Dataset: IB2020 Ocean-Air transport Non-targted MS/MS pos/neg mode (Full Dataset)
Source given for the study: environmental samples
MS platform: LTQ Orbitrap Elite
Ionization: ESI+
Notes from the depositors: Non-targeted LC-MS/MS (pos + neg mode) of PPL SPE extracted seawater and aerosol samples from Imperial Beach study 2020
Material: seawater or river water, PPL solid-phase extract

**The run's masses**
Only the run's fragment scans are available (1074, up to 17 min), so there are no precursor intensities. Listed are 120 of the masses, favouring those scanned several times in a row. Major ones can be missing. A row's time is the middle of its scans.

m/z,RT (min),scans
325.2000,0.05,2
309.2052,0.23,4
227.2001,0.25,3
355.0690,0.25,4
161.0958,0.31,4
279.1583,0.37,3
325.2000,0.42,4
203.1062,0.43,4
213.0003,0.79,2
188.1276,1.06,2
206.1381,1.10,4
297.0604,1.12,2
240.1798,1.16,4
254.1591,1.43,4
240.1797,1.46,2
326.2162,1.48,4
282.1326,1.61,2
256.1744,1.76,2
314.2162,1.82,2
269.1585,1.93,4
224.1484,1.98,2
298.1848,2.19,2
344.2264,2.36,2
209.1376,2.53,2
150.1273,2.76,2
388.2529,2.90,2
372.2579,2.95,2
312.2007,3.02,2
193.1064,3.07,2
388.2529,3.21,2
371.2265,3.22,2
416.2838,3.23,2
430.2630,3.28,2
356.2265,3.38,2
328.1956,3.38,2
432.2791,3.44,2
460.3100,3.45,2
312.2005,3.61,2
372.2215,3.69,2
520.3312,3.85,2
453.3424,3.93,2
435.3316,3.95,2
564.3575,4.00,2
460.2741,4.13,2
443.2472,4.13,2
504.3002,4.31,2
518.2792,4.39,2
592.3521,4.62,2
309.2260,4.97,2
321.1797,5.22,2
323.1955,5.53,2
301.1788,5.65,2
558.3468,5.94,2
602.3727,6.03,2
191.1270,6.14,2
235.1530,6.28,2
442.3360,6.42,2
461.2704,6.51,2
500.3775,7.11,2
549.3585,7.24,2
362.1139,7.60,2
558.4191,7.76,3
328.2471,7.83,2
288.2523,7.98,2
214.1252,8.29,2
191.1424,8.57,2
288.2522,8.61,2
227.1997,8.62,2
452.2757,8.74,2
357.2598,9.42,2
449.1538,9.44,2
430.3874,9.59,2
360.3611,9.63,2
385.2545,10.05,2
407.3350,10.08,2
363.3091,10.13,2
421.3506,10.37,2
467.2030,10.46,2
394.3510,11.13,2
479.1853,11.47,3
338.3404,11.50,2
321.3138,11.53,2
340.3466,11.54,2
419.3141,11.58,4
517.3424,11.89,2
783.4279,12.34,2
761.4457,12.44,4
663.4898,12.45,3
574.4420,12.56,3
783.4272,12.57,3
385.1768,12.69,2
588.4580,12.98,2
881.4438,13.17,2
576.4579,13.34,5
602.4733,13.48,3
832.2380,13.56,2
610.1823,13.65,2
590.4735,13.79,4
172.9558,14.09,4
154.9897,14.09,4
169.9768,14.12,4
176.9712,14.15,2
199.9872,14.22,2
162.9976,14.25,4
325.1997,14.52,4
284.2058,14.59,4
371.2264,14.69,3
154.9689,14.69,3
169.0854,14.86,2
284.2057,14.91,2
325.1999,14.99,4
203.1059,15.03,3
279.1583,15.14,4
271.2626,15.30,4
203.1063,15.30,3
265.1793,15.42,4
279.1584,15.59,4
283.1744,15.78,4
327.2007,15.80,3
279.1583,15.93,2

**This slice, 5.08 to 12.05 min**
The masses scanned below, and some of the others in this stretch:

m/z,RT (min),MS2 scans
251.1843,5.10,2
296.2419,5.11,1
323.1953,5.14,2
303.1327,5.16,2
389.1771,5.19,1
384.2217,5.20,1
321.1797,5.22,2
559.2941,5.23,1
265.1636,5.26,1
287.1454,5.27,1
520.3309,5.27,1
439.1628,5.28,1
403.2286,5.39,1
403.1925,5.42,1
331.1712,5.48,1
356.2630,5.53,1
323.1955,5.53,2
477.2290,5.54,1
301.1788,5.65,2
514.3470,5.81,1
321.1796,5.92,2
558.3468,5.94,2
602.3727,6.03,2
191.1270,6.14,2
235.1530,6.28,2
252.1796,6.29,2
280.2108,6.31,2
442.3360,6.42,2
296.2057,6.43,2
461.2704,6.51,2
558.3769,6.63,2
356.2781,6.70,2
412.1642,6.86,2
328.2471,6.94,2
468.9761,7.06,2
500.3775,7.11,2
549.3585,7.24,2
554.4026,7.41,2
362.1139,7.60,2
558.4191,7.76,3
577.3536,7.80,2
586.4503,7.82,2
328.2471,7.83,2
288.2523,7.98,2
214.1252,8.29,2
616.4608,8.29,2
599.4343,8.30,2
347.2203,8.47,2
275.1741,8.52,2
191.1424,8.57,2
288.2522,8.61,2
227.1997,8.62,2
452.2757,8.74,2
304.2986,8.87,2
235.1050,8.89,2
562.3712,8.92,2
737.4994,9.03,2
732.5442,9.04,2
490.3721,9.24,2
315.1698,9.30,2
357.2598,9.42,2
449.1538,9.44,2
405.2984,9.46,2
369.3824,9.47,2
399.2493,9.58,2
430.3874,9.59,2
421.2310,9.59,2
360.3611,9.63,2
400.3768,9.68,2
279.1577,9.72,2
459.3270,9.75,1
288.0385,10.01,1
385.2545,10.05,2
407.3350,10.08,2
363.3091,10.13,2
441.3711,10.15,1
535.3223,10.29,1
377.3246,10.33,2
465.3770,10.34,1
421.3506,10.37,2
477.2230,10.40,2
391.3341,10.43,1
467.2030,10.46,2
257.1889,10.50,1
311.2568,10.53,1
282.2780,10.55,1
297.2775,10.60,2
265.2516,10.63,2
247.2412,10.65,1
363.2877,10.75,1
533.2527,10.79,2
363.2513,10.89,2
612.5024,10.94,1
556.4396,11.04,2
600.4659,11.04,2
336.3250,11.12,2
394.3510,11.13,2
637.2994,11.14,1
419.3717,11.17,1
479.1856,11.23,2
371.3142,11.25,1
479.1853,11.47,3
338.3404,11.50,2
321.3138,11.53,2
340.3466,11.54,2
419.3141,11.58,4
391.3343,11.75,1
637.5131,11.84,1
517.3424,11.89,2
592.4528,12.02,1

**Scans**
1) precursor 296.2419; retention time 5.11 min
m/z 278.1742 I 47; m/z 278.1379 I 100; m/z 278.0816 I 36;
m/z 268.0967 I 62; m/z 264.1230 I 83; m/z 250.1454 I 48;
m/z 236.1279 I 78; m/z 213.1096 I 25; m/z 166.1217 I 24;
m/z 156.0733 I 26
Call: Composition C14H34NO5+; not identified further. This scan alone may not settle the call.

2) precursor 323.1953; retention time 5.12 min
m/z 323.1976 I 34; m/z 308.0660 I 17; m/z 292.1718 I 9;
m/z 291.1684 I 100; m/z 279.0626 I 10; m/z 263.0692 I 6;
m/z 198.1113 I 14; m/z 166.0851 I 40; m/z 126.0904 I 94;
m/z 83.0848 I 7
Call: Likely formula C17H26N2O4 ([M+H]+, ion C17H27N2O4+).
Assigned peaks: 323.1976 precursor; 291.1684 C16H23N2O3+ (loss of CH4O); 198.1113 C10H16NO3+; 166.0851 C9H12NO2+; 126.0904 C7H12NO+; 83.0848 C6H11+

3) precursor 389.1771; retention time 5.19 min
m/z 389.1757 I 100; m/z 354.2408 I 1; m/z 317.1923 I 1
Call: Composition C16H30NaO9+; not identified further. This ion alone may not settle the call.

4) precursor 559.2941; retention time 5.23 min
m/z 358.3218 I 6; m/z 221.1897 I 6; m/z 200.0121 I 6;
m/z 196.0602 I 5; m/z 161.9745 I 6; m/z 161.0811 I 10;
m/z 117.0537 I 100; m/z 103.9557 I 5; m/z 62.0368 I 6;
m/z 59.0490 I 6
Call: [M+H]+ of C24H46O14; best candidate, uncertain: O=C(O)CCOCCOCCOCCOCCOCCOCCOCCOCCOCCOCCC(=O)O. This scan alone may not settle the call.
Candidates for C24H46O14 [M+H]+, with the chance of each: O=C(O)CCOCCOCCOCCOCCOCCOCCOCCOCCOCCOCCC(=O)O: 65%; something else: 35%
Assigned peaks: 117.0537 C5H9O3+; 59.0490 C3H7O+

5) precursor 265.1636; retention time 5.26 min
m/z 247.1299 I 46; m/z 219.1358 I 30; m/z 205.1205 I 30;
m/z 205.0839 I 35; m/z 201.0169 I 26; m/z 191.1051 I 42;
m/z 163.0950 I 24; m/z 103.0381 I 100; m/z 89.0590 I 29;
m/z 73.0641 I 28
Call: Ion formula probably C12H25O6+.

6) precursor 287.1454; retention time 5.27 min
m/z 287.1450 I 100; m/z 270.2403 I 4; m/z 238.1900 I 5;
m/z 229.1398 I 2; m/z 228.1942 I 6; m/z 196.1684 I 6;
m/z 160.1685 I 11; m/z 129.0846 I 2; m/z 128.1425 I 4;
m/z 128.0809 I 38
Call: Ion formula probably C12H24NaO6+. This ion alone may not settle the call.

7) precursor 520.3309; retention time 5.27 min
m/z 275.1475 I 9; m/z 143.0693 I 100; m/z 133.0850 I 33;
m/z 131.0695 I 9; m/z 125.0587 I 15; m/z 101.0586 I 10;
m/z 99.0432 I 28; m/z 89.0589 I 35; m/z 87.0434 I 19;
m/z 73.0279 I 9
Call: Likely formula C22H46O12 ([M+NH4]+, ion C22H50NO12+).
Candidates for C22H46O12 [M+NH4]+, with the chance of each: undecaethylene glycol, OCCOCCOCCOCCOCCOCCOCCOCCOCCOCCOCCO: 10%; something else: 90%
Assigned peaks: 275.1475 C13H23O6+; 143.0693 C7H11O3+; 133.0850 C6H13O3+; 131.0695 C6H11O3+; 125.0587 C7H9O2+; 101.0586 C5H9O2+; 99.0432 C5H7O2+; 89.0589 C4H9O2+; 87.0434 C4H7O2+; 73.0279 C3H5O2+

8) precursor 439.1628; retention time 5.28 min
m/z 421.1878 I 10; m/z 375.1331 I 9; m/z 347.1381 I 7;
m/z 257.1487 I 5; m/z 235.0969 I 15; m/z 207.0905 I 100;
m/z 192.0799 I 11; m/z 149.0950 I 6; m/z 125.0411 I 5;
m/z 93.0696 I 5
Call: Likely formula C22H23ClN6O2 ([M+H]+, ion C22H24ClN6O2+).
Candidates for C22H23ClN6O2 [M+H]+, with the chance of each: CCCC(O)c1nc(Cl)c(CO)n1Cc1ccc(-c2ccccc2-c2nn[nH]n2)cc1: 18%; CC(O)CCc1nc(Cl)c(CO)n1Cc1ccc(-c2ccccc2-c2nn[nH]n2)cc1: 13%; CCCCc1nc(Cl)c(C(O)O)n1Cc1ccc(-c2ccccc2-c2nn[nH]n2)cc1: 6%; something else: 63%
Assigned peaks: 257.1487 C13H17N6+; 235.0969 C14H11N4+; 207.0905 C14H11N2+; 192.0799 C14H10N+; 149.0950 C10H13O+; 93.0696 C7H9+

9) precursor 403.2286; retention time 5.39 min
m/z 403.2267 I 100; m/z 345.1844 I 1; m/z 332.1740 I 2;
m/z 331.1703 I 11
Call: Ion formula probably C18H36NaO8+.
Assigned peaks: 403.2267 precursor; 331.1703 C14H28NaO7+ (loss of C4H8O)

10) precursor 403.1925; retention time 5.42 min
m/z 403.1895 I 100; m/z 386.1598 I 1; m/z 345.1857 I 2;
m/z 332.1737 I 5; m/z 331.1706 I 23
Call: Likely formula C17H32O9 ([M+Na]+, ion C17H32NaO9+).
Candidates for C17H32O9 [M+Na]+, with the chance of each: C=CCOCCOCCOCCOCCOCCOCCOCC(=O)O: 21%; C=COCCOCCOCCOCCOCCOCCOCCC(=O)O: 13%; C=CC(=O)OCCOCCOCCOCCOCCOCCOCCO: 4%; something else: 62%
Assigned peaks: 403.1895 precursor; 345.1857 C15H30NaO7+ (loss of C2H2O2); 331.1706 C14H28NaO7+ (loss of C3H4O2)

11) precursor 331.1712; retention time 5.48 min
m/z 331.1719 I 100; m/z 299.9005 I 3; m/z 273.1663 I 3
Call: Composition C14H28NaO7+; not identified further. This ion alone may not settle the call.

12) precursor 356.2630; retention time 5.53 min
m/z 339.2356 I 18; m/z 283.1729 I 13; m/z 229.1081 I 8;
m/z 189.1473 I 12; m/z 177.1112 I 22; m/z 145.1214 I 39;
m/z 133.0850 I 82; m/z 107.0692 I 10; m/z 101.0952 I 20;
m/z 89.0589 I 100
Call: [M+NH4]+ of C16H34O7; best candidate, uncertain: CCCCOCCOCCOCCOCCOCCOCCO.
Candidates for C16H34O7 [M+NH4]+, with the chance of each: CCCCOCCOCCOCCOCCOCCOCCO: 69%; CC(C)COCCOCCOCCOCCOCCOCCO: 3%; something else: 28%
Assigned peaks: 339.2356 C16H35O7+ (loss of NH3); 283.1729 C12H27O7+ (loss of C4H11N); 189.1473 C10H21O3+; 177.1112 C8H17O4+; 145.1214 C8H17O2+; 133.0850 C6H13O3+; 107.0692 C4H11O3+; 101.0952 C6H13O+; 89.0589 C4H9O2+

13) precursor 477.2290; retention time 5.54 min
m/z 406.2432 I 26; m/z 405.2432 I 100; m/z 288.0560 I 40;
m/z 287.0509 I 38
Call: Composition C20H38NaO11+; not identified further. This ion alone may not settle the call.

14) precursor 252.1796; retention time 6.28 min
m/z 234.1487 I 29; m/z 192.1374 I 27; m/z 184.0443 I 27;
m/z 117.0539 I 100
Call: Composition C11H26NO5+; not identified further. This ion alone may not settle the call.
Assigned peaks: 117.0539 C5H9O3+

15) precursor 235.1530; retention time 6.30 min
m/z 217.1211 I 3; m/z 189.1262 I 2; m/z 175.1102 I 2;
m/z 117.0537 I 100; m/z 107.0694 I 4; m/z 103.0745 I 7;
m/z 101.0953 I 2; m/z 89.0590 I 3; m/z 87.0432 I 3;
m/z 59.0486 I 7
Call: Tentatively methyl 2-[2-(2-butoxyethoxy)ethoxy]acetate, CCCCOCCOCCOCC(=O)OC or a related isomer (C11H22O5, [M+H]+).
Candidates for C11H22O5 [M+H]+, with the chance of each: methyl 2-[2-(2-butoxyethoxy)ethoxy]acetate, CCCCOCCOCCOCC(=O)OC: 38%; something else: 62%
Assigned peaks: 117.0537 C5H9O3+; 103.0745 C5H11O2+; 59.0486 C3H7O+

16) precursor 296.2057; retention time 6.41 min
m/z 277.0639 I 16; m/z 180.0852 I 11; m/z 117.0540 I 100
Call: Composition C13H30NO6+; not identified further.
Assigned peaks: 180.0852 C6H14NO5+; 117.0540 C5H9O3+

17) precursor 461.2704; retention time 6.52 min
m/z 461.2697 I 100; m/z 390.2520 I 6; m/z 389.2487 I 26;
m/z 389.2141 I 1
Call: Likely formula C21H42O9 ([M+Na]+, ion C21H42NaO9+).
Candidates for C21H42O9 [M+Na]+, with the chance of each: CCCCCCOCCOCCOCCOCCOCCOCCOCCC(=O)O: 47%; CC(O)COC(C)COC(C)COC(C)COC(C)COC(C)COCCC(=O)O: 6%; CC(O)COC(C)COC(C)COC(C)COC(C)COC(C)COC(C)C(=O)O (in silico): 3%; something else: 44%
Assigned peaks: 461.2697 precursor; 389.2487 C18H38NaO7+ (loss of C3H4O2)

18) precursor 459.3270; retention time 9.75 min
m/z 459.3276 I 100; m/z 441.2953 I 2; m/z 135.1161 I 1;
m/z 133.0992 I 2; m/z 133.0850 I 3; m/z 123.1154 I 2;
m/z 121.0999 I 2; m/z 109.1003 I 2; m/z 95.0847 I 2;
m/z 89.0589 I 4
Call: Likely formula C23H48O7 ([M+Na]+, ion C23H48NaO7+). This ion alone may not settle the call.
Assigned peaks: 459.3276 precursor; 135.1161 C10H15+; 133.0850 C6H13O3+; 123.1154 C9H15+; 121.0999 C9H13+; 109.1003 C8H13+; 95.0847 C7H11+; 89.0589 C4H9O2+

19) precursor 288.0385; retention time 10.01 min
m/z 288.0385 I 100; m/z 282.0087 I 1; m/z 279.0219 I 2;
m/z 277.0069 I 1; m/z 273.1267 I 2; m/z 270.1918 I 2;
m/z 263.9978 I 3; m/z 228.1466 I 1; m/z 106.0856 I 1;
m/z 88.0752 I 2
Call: Small ions: 106.0856 C4H12NO2+, 88.0752 C4H10NO+. No formula scored well. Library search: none.

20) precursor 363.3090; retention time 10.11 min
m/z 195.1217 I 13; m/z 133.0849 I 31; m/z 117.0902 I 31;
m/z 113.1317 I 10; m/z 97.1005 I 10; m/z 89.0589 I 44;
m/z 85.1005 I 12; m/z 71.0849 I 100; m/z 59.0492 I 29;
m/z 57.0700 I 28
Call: Likely formula C20H42O5 ([M+H]+, ion C20H43O5+). Class: Organooxygen compounds.
Candidates for C20H42O5 [M+H]+, with the chance of each: CCCCC(CC)COCC(C)OCC(C)OCC(C)OCC(C)O: 17%; CCCCCCCCOCC(C)OCC(C)OCC(C)OCC(C)O: 14%; 3,6,9,12-Tetraoxatetracosan-1-ol, CCCCCCCCCCCCOCCOCCOCCOCCO: 7%; 2-[2-[2-(2-octoxypropoxy)propoxy]propoxy]propan-1-ol, CCCCCCCCOC(C)COC(C)COC(C)COC(C)CO: 4%; CCCCC(CC)COC(C)COC(C)COC(C)COC(C)CO: 3%; something else: 55%
Assigned peaks: 195.1217 C8H19O5+; 117.0902 C6H13O2+; 113.1317 C8H17+; 97.1005 C7H13+; 85.1005 C6H13+; 71.0849 C5H11+; 59.0492 C3H7O+; 57.0700 C4H9+

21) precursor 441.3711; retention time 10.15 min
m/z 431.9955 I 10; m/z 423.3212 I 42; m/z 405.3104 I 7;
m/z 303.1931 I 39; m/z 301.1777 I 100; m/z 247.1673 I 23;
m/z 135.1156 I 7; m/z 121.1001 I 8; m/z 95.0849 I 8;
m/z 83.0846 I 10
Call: Ion formula probably C30H49O2+. This spectrum alone may not be enough to confirm it.

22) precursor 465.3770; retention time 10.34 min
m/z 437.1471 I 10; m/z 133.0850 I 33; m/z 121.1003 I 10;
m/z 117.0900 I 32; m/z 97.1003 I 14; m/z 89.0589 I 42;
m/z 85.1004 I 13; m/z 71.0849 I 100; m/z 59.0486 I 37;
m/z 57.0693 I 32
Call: Likely formula C25H52O7 ([M+H]+, ion C25H53O7+).
Candidates for C25H52O7 [M+H]+, with the chance of each: CCCCCCCCCCCCCOCCOCCOCCOCCOCCOCCO: 19%; CCCCCCCCCCCCOCC(C)OCCOCCOCCOCCOCCO (in silico): 4%; something else: 77%
Assigned peaks: 121.1003 C9H13+; 117.0900 C6H13O2+; 97.1003 C7H13+; 85.1004 C6H13+; 71.0849 C5H11+; 59.0486 C3H7O+; 57.0693 C4H9+

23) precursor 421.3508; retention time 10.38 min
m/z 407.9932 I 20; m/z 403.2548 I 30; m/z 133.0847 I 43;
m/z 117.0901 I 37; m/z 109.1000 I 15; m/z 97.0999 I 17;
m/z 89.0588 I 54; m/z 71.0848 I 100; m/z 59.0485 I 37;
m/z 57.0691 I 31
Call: Likely formula C23H48O6 ([M+H]+, ion C23H49O6+). Class: Organooxygen compounds.
Candidates for C23H48O6 [M+H]+, with the chance of each: CCCCCCCCOCC(C)OCC(C)OCC(C)OCC(C)OCC(C)O (in silico): 8%; CCCCCCCCOC(C)COC(C)COC(C)COC(C)COC(C)CO: 6%; CCCCC(CC)COCC(C)OCC(C)OCC(C)OCC(C)OCC(C)O (in silico): 6%; CCCCC(CC)COC(C)COC(C)COC(C)COC(C)COC(C)CO: 3%; something else: 77%
Assigned peaks: 117.0901 C6H13O2+; 109.1000 C8H13+; 97.0999 C7H13+; 71.0848 C5H11+; 59.0485 C3H7O+; 57.0691 C4H9+

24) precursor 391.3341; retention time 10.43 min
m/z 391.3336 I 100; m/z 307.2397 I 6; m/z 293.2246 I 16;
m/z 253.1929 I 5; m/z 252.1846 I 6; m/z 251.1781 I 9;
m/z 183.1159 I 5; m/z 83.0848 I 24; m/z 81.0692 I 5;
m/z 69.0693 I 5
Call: Composition C29H43+; not identified further.
Candidates for C29H46O2 [M+H-2H2O]+, with the chance of each: CCC(C=CC(C)C1CC=C2C3=C(CCC21C)C1(C)CCC(O)CC1(O)CC3)C(C)C: 10%; something else: 90%
Assigned peaks: 391.3336 precursor; 307.2397 C23H31+ (loss of C6H12); 293.2246 C22H29+ (loss of C7H14); 253.1929 C19H25+; 252.1846 C19H24+•; 251.1781 C19H23+; 183.1159 C14H15+; 83.0848 C6H11+; 81.0692 C6H9+; 69.0693 C5H9+

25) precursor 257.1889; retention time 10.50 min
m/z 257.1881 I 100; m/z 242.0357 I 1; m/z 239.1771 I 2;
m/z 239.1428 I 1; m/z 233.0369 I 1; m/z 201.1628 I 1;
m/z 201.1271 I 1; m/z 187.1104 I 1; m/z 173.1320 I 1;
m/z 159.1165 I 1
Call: Composition C18H25O+; not identified further.
Candidates, with the chance of each: Nandrolone, CC12CCC3C4CCC(=O)C=C4CCC3C1CCC2O as [M+H-H2O]+: 22%; CC(=O)C=Cc1c(C)c(C)c2c(c1C)CC(C)(C)C2 as [M+H]+: 3%; something else: 75%
Assigned peaks: 257.1881 precursor; 239.1771 C18H23+ (loss of H2O); 201.1628 C15H21+ (loss of C3H4O); 187.1104 C13H15O+ (loss of C5H10); 173.1320 C13H17+ (loss of C5H8O); 159.1165 C12H15+ (loss of C6H10O)

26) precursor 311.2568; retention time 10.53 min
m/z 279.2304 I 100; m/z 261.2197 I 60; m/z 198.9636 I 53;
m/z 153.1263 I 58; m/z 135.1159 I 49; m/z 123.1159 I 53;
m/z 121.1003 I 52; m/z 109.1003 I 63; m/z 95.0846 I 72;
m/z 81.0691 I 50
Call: Composition C19H35O3+; not identified further.
Assigned peaks: 279.2304 C18H31O2+ (loss of CH4O); 261.2197 C18H29O+; 153.1263 C10H17O+; 135.1159 C10H15+; 123.1159 C9H15+; 121.1003 C9H13+; 109.1003 C8H13+; 95.0846 C7H11+; 81.0691 C6H9+

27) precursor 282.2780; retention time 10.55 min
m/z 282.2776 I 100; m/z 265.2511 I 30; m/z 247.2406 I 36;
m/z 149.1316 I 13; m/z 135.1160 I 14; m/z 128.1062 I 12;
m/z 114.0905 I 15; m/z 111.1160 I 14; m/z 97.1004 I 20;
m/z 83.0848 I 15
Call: Tentatively the lipid FA 18:1 amide (C18H35NO, [M+H]+).
Assigned peaks: 282.2776 precursor; 265.2511 C18H33O+ (loss of NH3); 247.2406 C18H31+ (loss of H2O + NH3); 149.1316 C11H17+; 135.1160 C10H15+; 128.1062 C7H14NO+; 114.0905 C6H12NO+; 111.1160 C8H15+; 97.1004 C7H13+; 83.0848 C6H11+

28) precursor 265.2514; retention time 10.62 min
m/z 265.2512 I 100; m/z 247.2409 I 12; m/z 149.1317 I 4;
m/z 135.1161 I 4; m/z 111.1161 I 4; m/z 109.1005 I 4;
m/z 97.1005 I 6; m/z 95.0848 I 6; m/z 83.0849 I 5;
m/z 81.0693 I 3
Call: Appears at about the same time as scan 27, and together they fit one molecule, C18H35NO, as [M+H]+ there and [M+H-NH3]+ here. That would make the ion C18H33O+.
Assigned peaks: 265.2512 precursor; 247.2409 C18H31+ (loss of H2O); 149.1317 C11H17+; 135.1161 C10H15+; 111.1161 C8H15+; 109.1005 C8H13+; 97.1005 C7H13+; 95.0848 C7H11+; 83.0849 C6H11+; 81.0693 C6H9+

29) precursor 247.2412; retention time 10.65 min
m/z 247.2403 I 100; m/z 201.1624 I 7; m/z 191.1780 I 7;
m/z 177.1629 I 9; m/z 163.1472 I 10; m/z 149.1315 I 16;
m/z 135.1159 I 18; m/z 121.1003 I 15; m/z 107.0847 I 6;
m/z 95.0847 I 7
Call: Composition C18H31+; not identified further.
Assigned peaks: 247.2403 precursor; 191.1780 C14H23+ (loss of C4H8); 177.1629 C13H21+ (loss of C5H10); 163.1472 C12H19+ (loss of C6H12); 149.1315 C11H17+ (loss of C7H14); 135.1159 C10H15+; 121.1003 C9H13+; 107.0847 C8H11+; 95.0847 C7H11+

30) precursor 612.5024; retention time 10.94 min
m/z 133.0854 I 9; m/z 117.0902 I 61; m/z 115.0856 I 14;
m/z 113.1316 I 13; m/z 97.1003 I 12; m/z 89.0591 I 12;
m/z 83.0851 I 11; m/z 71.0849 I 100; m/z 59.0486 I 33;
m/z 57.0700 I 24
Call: Likely formula C32H66O9 ([M+NH4]+, ion C32H70NO9+). Class: Organooxygen compounds.
Candidates for C32H66O9 [M+NH4]+, with the chance of each: CCCCCCCCOCC(C)OCC(C)OCC(C)OCC(C)OCC(C)OCC(C)OCC(C)OCC(C)O (in silico): 11%; CCCCC(CC)COCC(C)OCC(C)OCC(C)OCC(C)OCC(C)OCC(C)OCC(C)OCC(C)O (in silico): 5%; something else: 84%
Assigned peaks: 117.0902 C6H13O2+; 113.1316 C8H17+; 97.1003 C7H13+; 83.0851 C6H11+; 71.0849 C5H11+; 59.0486 C3H7O+; 57.0700 C4H9+

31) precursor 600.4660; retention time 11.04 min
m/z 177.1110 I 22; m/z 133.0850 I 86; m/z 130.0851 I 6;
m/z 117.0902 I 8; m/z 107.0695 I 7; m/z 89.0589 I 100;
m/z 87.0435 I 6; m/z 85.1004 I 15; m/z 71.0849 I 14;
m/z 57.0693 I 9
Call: Composition C30H66NO10+; not identified further.
Assigned peaks: 177.1110 C8H17O4+; 133.0850 C6H13O3+; 117.0902 C6H13O2+; 107.0695 C4H11O3+; 89.0589 C4H9O2+; 87.0435 C4H7O2+; 85.1004 C6H13+; 71.0849 C5H11+; 57.0693 C4H9+

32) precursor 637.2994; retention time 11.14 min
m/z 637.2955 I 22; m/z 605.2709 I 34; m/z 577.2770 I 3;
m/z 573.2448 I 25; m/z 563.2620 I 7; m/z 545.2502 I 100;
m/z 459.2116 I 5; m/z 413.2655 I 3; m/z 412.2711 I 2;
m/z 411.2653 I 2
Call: Likely formula C37H40N4O6 ([M+H]+, ion C37H41N4O6+).
Candidates for C37H40N4O6 [M+H]+, with the chance of each: C=Cc1c(C)c2cc3nc(c(CC(=O)OC)c4nc(cc5[nH]c(cc1[nH]2)c(C)c5CC)C(C)=C4C(=O)OC)C(=CCC(=O)OC)C3C: 26%; C=Cc1c(C)c2cc3nc(c(CCC(=O)OC)c4nc(cc5[nH]c(cc1[nH]2)c(C)c5CC)C(C)=C4C(=O)OC)C(CCC(=O)O)=C3C: 3%; something else: 71%
Assigned peaks: 637.2955 precursor; 605.2709 C36H37N4O5+ (loss of CH4O); 573.2448 C35H33N4O4+; 563.2620 C34H35N4O4+ (loss of C3H6O2); 545.2502 C34H33N4O3+ (loss of C3H8O3)

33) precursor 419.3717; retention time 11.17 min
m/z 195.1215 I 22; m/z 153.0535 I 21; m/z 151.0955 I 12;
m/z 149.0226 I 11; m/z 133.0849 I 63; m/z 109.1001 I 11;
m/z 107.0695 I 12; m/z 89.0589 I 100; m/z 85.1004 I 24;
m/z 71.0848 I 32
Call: Likely formula C24H50O5 ([M+H]+, ion C24H51O5+).
Candidates for C24H50O5 [M+H]+, with the chance of each: 2-[2-[2-(2-hexadecoxyethoxy)ethoxy]ethoxy]ethanol, CCCCCCCCCCCCCCCCOCCOCCOCCOCCO: 49%; something else: 51%
Assigned peaks: 195.1215 C8H19O5+; 151.0955 C6H15O4+; 109.1001 C8H13+; 107.0695 C4H11O3+; 85.1004 C6H13+; 71.0848 C5H11+

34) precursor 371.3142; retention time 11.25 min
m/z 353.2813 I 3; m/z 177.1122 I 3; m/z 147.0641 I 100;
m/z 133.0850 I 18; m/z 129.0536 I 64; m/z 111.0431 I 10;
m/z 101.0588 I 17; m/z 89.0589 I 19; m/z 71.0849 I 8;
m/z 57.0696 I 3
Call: Tentative: Di(2-ethylhexyl) adipate (C22H42O4, [M+H]+), CCCCC(CC)COC(=O)CCCCC(=O)OCC(CC)CCCC, or a close isomer.
Assigned peaks: 147.0641 C6H11O4+; 129.0536 C6H9O3+; 111.0431 C6H7O2+; 101.0588 C5H9O2+; 71.0849 C5H11+; 57.0696 C4H9+

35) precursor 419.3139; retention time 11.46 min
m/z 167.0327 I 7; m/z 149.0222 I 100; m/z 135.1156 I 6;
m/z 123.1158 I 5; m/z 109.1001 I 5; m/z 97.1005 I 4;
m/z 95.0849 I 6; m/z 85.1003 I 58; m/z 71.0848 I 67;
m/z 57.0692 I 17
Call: Composition C26H43O4+; not identified further.
Assigned peaks: 167.0327 C8H7O4+; 149.0222 C8H5O3+; 135.1156 C10H15+; 123.1158 C9H15+; 109.1001 C8H13+; 95.0849 C7H11+; 85.1003 C6H13+; 71.0848 C5H11+; 57.0692 C4H9+

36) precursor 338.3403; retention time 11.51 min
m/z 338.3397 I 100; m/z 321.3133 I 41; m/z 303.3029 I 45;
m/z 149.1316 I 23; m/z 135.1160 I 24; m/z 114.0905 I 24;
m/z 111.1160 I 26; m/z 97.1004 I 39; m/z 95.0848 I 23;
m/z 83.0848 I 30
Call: C22H43NO, seen as [M+H]+: FA 22:1 amide.
Assigned peaks: 338.3397 precursor; 321.3133 C22H41O+ (loss of NH3); 303.3029 C22H39+ (loss of H2O + NH3); 149.1316 C11H17+; 135.1160 C10H15+; 114.0905 C6H12NO+; 111.1160 C8H15+; 97.1004 C7H13+; 95.0848 C7H11+; 83.0848 C6H11+

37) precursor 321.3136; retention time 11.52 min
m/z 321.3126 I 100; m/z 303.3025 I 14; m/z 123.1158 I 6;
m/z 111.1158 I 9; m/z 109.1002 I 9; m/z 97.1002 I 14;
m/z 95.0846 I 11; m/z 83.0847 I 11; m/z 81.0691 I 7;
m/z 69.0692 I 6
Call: Comes out with scan 36, and the two masses fit one molecule, C22H43NO, as [M+H]+ there and [M+H-NH3]+ here. So this ion is probably C22H41O+.
Assigned peaks: 321.3126 precursor; 303.3025 C22H39+ (loss of H2O); 123.1158 C9H15+; 111.1158 C8H15+; 109.1002 C8H13+; 97.1002 C7H13+; 95.0846 C7H11+; 83.0847 C6H11+; 81.0691 C6H9+; 69.0692 C5H9+

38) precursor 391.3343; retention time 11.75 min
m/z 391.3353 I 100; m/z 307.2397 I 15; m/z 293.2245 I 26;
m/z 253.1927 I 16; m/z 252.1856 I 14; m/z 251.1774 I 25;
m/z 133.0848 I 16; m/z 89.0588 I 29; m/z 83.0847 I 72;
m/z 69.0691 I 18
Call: Composition C29H43+; not identified further. Class: Steroids and steroid derivatives.
Candidates for C29H46O2 [M+H-2H2O]+, with the chance of each: CCC(C=CC(C)C1CC=C2C3=C(CCC21C)C1(C)CCC(O)CC1(O)CC3)C(C)C: 10%; something else: 90%
Assigned peaks: 391.3353 precursor; 307.2397 C23H31+ (loss of C6H12); 293.2245 C22H29+ (loss of C7H14); 253.1927 C19H25+; 252.1856 C19H24+•; 251.1774 C19H23+; 83.0847 C6H11+; 69.0691 C5H9+

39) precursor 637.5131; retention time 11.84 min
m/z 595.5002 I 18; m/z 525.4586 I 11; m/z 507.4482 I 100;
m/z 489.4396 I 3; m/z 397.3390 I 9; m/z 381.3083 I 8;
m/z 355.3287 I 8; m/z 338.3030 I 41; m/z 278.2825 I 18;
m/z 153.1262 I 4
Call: Mass differences fit C2H2O to 595.5002. Ranked ion formulas (unconfirmed): C37H69N2O6+ 0.67. Under C37H69N2O6+: peaks explained: 595.5002 C35H67N2O5+, 525.4586 C31H61N2O4+, 507.4482 C31H59N2O3+, 397.3390 C23H45N2O3+, 381.3083 C22H41N2O3+, 355.3287 C21H43N2O2+, 338.3030 C21H40NO2+, 278.2825 C19H36N+, 153.1262 C10H17O+. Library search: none.

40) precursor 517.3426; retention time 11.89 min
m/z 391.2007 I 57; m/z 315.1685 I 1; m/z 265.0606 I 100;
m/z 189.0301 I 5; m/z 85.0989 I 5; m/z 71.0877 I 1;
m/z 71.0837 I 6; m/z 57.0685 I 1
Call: Ion formula probably C31H50O4P+.
Assigned peaks: 391.2007 C22H32O4P+; 265.0606 C13H14O4P+; 189.0301 C7H10O4P+

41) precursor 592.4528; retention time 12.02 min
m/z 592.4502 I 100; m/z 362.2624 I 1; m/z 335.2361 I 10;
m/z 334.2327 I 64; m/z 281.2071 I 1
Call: Likely formula C33H63NO6 ([M+Na]+, ion C33H63NNaO6+).
Candidates for C33H63NO6 [M+Na]+, with the chance of each: CC(C)CCCCCCCCCCC(CC(=O)NCC(=O)O)OC(=O)CC(O)CCCCCCCCCC(C)C (in silico): 12%; COC(=O)CNC(=O)CC(CCCCCCCCCC(C)C)OC(=O)CC(O)CCCCCCCCCC(C)C (in silico): 5%; something else: 83%
Assigned peaks: 592.4502 precursor; 334.2327 C18H33NNaO3+

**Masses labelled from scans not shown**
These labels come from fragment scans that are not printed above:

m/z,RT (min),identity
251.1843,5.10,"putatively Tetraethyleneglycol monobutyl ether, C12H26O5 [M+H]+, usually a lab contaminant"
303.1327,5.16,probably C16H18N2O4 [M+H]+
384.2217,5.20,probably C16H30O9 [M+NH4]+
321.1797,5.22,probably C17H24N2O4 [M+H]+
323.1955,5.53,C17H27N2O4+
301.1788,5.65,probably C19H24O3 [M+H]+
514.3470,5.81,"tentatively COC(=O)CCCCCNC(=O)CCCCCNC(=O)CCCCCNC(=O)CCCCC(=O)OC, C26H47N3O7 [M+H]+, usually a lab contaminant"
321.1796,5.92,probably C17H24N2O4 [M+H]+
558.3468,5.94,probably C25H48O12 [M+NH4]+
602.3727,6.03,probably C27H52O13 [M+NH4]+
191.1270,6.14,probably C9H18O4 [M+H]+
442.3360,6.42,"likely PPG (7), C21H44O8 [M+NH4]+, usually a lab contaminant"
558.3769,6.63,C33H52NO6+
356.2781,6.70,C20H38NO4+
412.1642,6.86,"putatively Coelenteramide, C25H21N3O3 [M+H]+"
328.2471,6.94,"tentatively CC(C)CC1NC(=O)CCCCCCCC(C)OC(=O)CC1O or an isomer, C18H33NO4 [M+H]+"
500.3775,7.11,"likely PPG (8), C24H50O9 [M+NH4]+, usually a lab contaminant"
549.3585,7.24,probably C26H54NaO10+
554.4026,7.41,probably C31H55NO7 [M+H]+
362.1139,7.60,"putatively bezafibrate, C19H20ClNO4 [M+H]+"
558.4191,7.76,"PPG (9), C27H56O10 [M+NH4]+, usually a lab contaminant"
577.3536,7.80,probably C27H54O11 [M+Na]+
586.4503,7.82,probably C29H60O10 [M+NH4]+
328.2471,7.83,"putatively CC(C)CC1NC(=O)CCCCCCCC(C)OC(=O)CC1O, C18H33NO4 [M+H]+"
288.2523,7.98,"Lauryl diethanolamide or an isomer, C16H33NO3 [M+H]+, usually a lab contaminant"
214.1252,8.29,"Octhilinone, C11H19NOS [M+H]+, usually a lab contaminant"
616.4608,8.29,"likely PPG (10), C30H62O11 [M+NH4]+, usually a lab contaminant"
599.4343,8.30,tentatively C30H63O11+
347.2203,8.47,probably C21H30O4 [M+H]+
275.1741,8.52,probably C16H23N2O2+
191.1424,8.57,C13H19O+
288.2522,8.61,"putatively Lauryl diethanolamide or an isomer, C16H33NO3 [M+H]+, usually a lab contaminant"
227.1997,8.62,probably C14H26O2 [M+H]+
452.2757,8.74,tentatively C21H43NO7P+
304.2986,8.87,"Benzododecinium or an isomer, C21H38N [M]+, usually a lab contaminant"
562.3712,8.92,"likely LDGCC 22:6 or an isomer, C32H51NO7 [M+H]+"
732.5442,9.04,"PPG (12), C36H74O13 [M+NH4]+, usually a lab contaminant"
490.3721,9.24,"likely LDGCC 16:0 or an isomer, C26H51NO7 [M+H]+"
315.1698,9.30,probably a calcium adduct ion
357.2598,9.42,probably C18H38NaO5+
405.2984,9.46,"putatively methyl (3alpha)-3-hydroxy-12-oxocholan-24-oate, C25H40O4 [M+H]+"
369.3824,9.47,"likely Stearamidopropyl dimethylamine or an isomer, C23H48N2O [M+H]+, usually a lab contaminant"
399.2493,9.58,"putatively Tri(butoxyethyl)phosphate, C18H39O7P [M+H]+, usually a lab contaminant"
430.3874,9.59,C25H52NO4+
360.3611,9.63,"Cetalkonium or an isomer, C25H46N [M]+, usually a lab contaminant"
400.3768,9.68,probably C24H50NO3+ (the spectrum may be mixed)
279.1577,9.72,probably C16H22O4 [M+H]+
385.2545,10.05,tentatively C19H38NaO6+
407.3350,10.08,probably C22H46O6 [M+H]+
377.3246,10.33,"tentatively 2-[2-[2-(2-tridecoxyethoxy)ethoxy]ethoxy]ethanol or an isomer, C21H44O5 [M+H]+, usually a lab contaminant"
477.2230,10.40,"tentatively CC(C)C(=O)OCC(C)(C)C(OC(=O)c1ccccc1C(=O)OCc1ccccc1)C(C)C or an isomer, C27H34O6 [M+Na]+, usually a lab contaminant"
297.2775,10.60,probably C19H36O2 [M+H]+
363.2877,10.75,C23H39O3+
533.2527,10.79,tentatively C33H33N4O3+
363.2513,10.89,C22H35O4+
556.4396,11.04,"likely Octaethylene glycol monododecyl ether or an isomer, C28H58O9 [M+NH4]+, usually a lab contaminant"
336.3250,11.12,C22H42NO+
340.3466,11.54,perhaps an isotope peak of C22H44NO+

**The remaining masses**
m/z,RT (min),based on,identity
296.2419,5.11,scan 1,probably C14H34NO5+
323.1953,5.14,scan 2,probably C17H26N2O4 [M+H]+
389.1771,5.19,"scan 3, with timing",probably [M+Na]+ of the molecule that gives 384.2217 (C16H30O9)
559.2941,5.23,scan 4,"tentatively O=C(O)CCOCCOCCOCCOCCOCCOCCOCCOCCOCCOCCC(=O)O, C24H46O14 [M+H]+, usually a lab contaminant"
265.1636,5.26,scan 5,tentatively C12H25O6+
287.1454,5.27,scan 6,tentatively C12H24NaO6+
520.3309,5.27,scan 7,probably C22H46O12 [M+NH4]+
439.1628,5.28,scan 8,probably C22H23ClN6O2 [M+H]+
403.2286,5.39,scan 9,tentatively C18H36NaO8+
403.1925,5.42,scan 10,probably C17H32O9 [M+Na]+
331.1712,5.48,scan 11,probably C14H28NaO7+
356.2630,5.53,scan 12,"tentatively CCCCOCCOCCOCCOCCOCCOCCO, C16H34O7 [M+NH4]+, usually a lab contaminant"
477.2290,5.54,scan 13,probably C20H38NaO11+
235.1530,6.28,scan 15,"tentatively methyl 2-[2-(2-butoxyethoxy)ethoxy]acetate or an isomer, C11H22O5 [M+H]+, usually a lab contaminant"
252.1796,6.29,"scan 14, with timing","probably [M+NH4]+ of the molecule that gives 235.1530 (tentatively methyl 2-[2-(2-butoxyethoxy)ethoxy]acetate or an isomer), usually a lab contaminant"
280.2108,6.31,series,"probably a PEG-type polymer or detergent, in a series 44.026 Da apart in neutral mass"
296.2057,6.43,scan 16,C13H30NO6+
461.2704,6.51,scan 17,probably C21H42O9 [M+Na]+
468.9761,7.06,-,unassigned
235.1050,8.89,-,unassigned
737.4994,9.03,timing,"probably [M+Na]+ of the molecule that gives 732.5442 (PPG (12)), usually a lab contaminant"
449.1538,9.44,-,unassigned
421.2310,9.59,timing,"probably [M+Na]+ of the molecule that gives 399.2493 (putatively Tri(butoxyethyl)phosphate), usually a lab contaminant"
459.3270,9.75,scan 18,probably C23H48O7 [M+Na]+
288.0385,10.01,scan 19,unassigned
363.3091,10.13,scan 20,probably C20H42O5 [M+H]+
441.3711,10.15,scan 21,tentatively C30H49O2+
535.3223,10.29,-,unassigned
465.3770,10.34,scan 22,probably C25H52O7 [M+H]+
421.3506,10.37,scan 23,probably C23H48O6 [M+H]+
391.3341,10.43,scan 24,C29H43+
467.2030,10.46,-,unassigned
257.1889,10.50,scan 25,C18H25O+
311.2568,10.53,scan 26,C19H35O3+
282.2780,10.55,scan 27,"tentatively FA 18:1 amide, C18H35NO [M+H]+, usually a lab contaminant"
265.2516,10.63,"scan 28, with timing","probably [M+H-NH3]+ of the molecule that gives 282.2780 (tentatively FA 18:1 amide), usually a lab contaminant"
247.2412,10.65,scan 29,C18H31+
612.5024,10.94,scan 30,probably C32H66O9 [M+NH4]+
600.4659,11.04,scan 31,C30H66NO10+
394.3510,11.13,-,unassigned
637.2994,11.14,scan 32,probably C37H40N4O6 [M+H]+
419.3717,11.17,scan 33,probably C24H50O5 [M+H]+
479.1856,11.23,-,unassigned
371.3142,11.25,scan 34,"tentatively Di(2-ethylhexyl) adipate or an isomer, C22H42O4 [M+H]+, usually a lab contaminant"
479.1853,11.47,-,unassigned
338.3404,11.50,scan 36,"putatively FA 22:1 amide, C22H43NO [M+H]+, usually a lab contaminant"
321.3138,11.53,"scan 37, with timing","probably [M+H-NH3]+ of the molecule that gives 338.3404 (putatively FA 22:1 amide), usually a lab contaminant"
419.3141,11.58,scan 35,C26H43O4+
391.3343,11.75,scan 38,C29H43+
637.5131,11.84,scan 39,unassigned
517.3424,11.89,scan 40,tentatively C31H50O4P+
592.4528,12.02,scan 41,probably C33H63NO6 [M+Na]+

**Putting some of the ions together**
- At 5.20 min, 2 masses probably come from one molecule, C16H30O9: 384.2217 [M+NH4]+ and 389.1771 [M+Na]+.
- At 6.28 min, 2 masses probably come from one molecule, tentatively methyl 2-[2-(2-butoxyethoxy)ethoxy]acetate or an isomer (C11H22O5), usually a lab contaminant: 235.1530 [M+H]+ and 252.1796 [M+NH4]+.
- At 9.04 min, 2 masses probably come from one molecule, PPG (12) (C36H74O13), usually a lab contaminant: 732.5442 [M+NH4]+ and 737.4994 [M+Na]+.
- At 9.58 min, 2 masses probably come from one molecule, putatively Tri(butoxyethyl)phosphate (C18H39O7P), usually a lab contaminant: 399.2493 [M+H]+ and 421.2310 [M+Na]+.
- At 10.55 min, 2 masses probably come from one molecule, tentatively FA 18:1 amide (C18H35NO), usually a lab contaminant: 282.2780 [M+H]+ and 265.2516 [M+H-NH3]+.
- At 11.50 min, 2 masses probably come from one molecule, putatively FA 22:1 amide (C22H43NO), usually a lab contaminant: 338.3404 [M+H]+ and 321.3138 [M+H-NH3]+.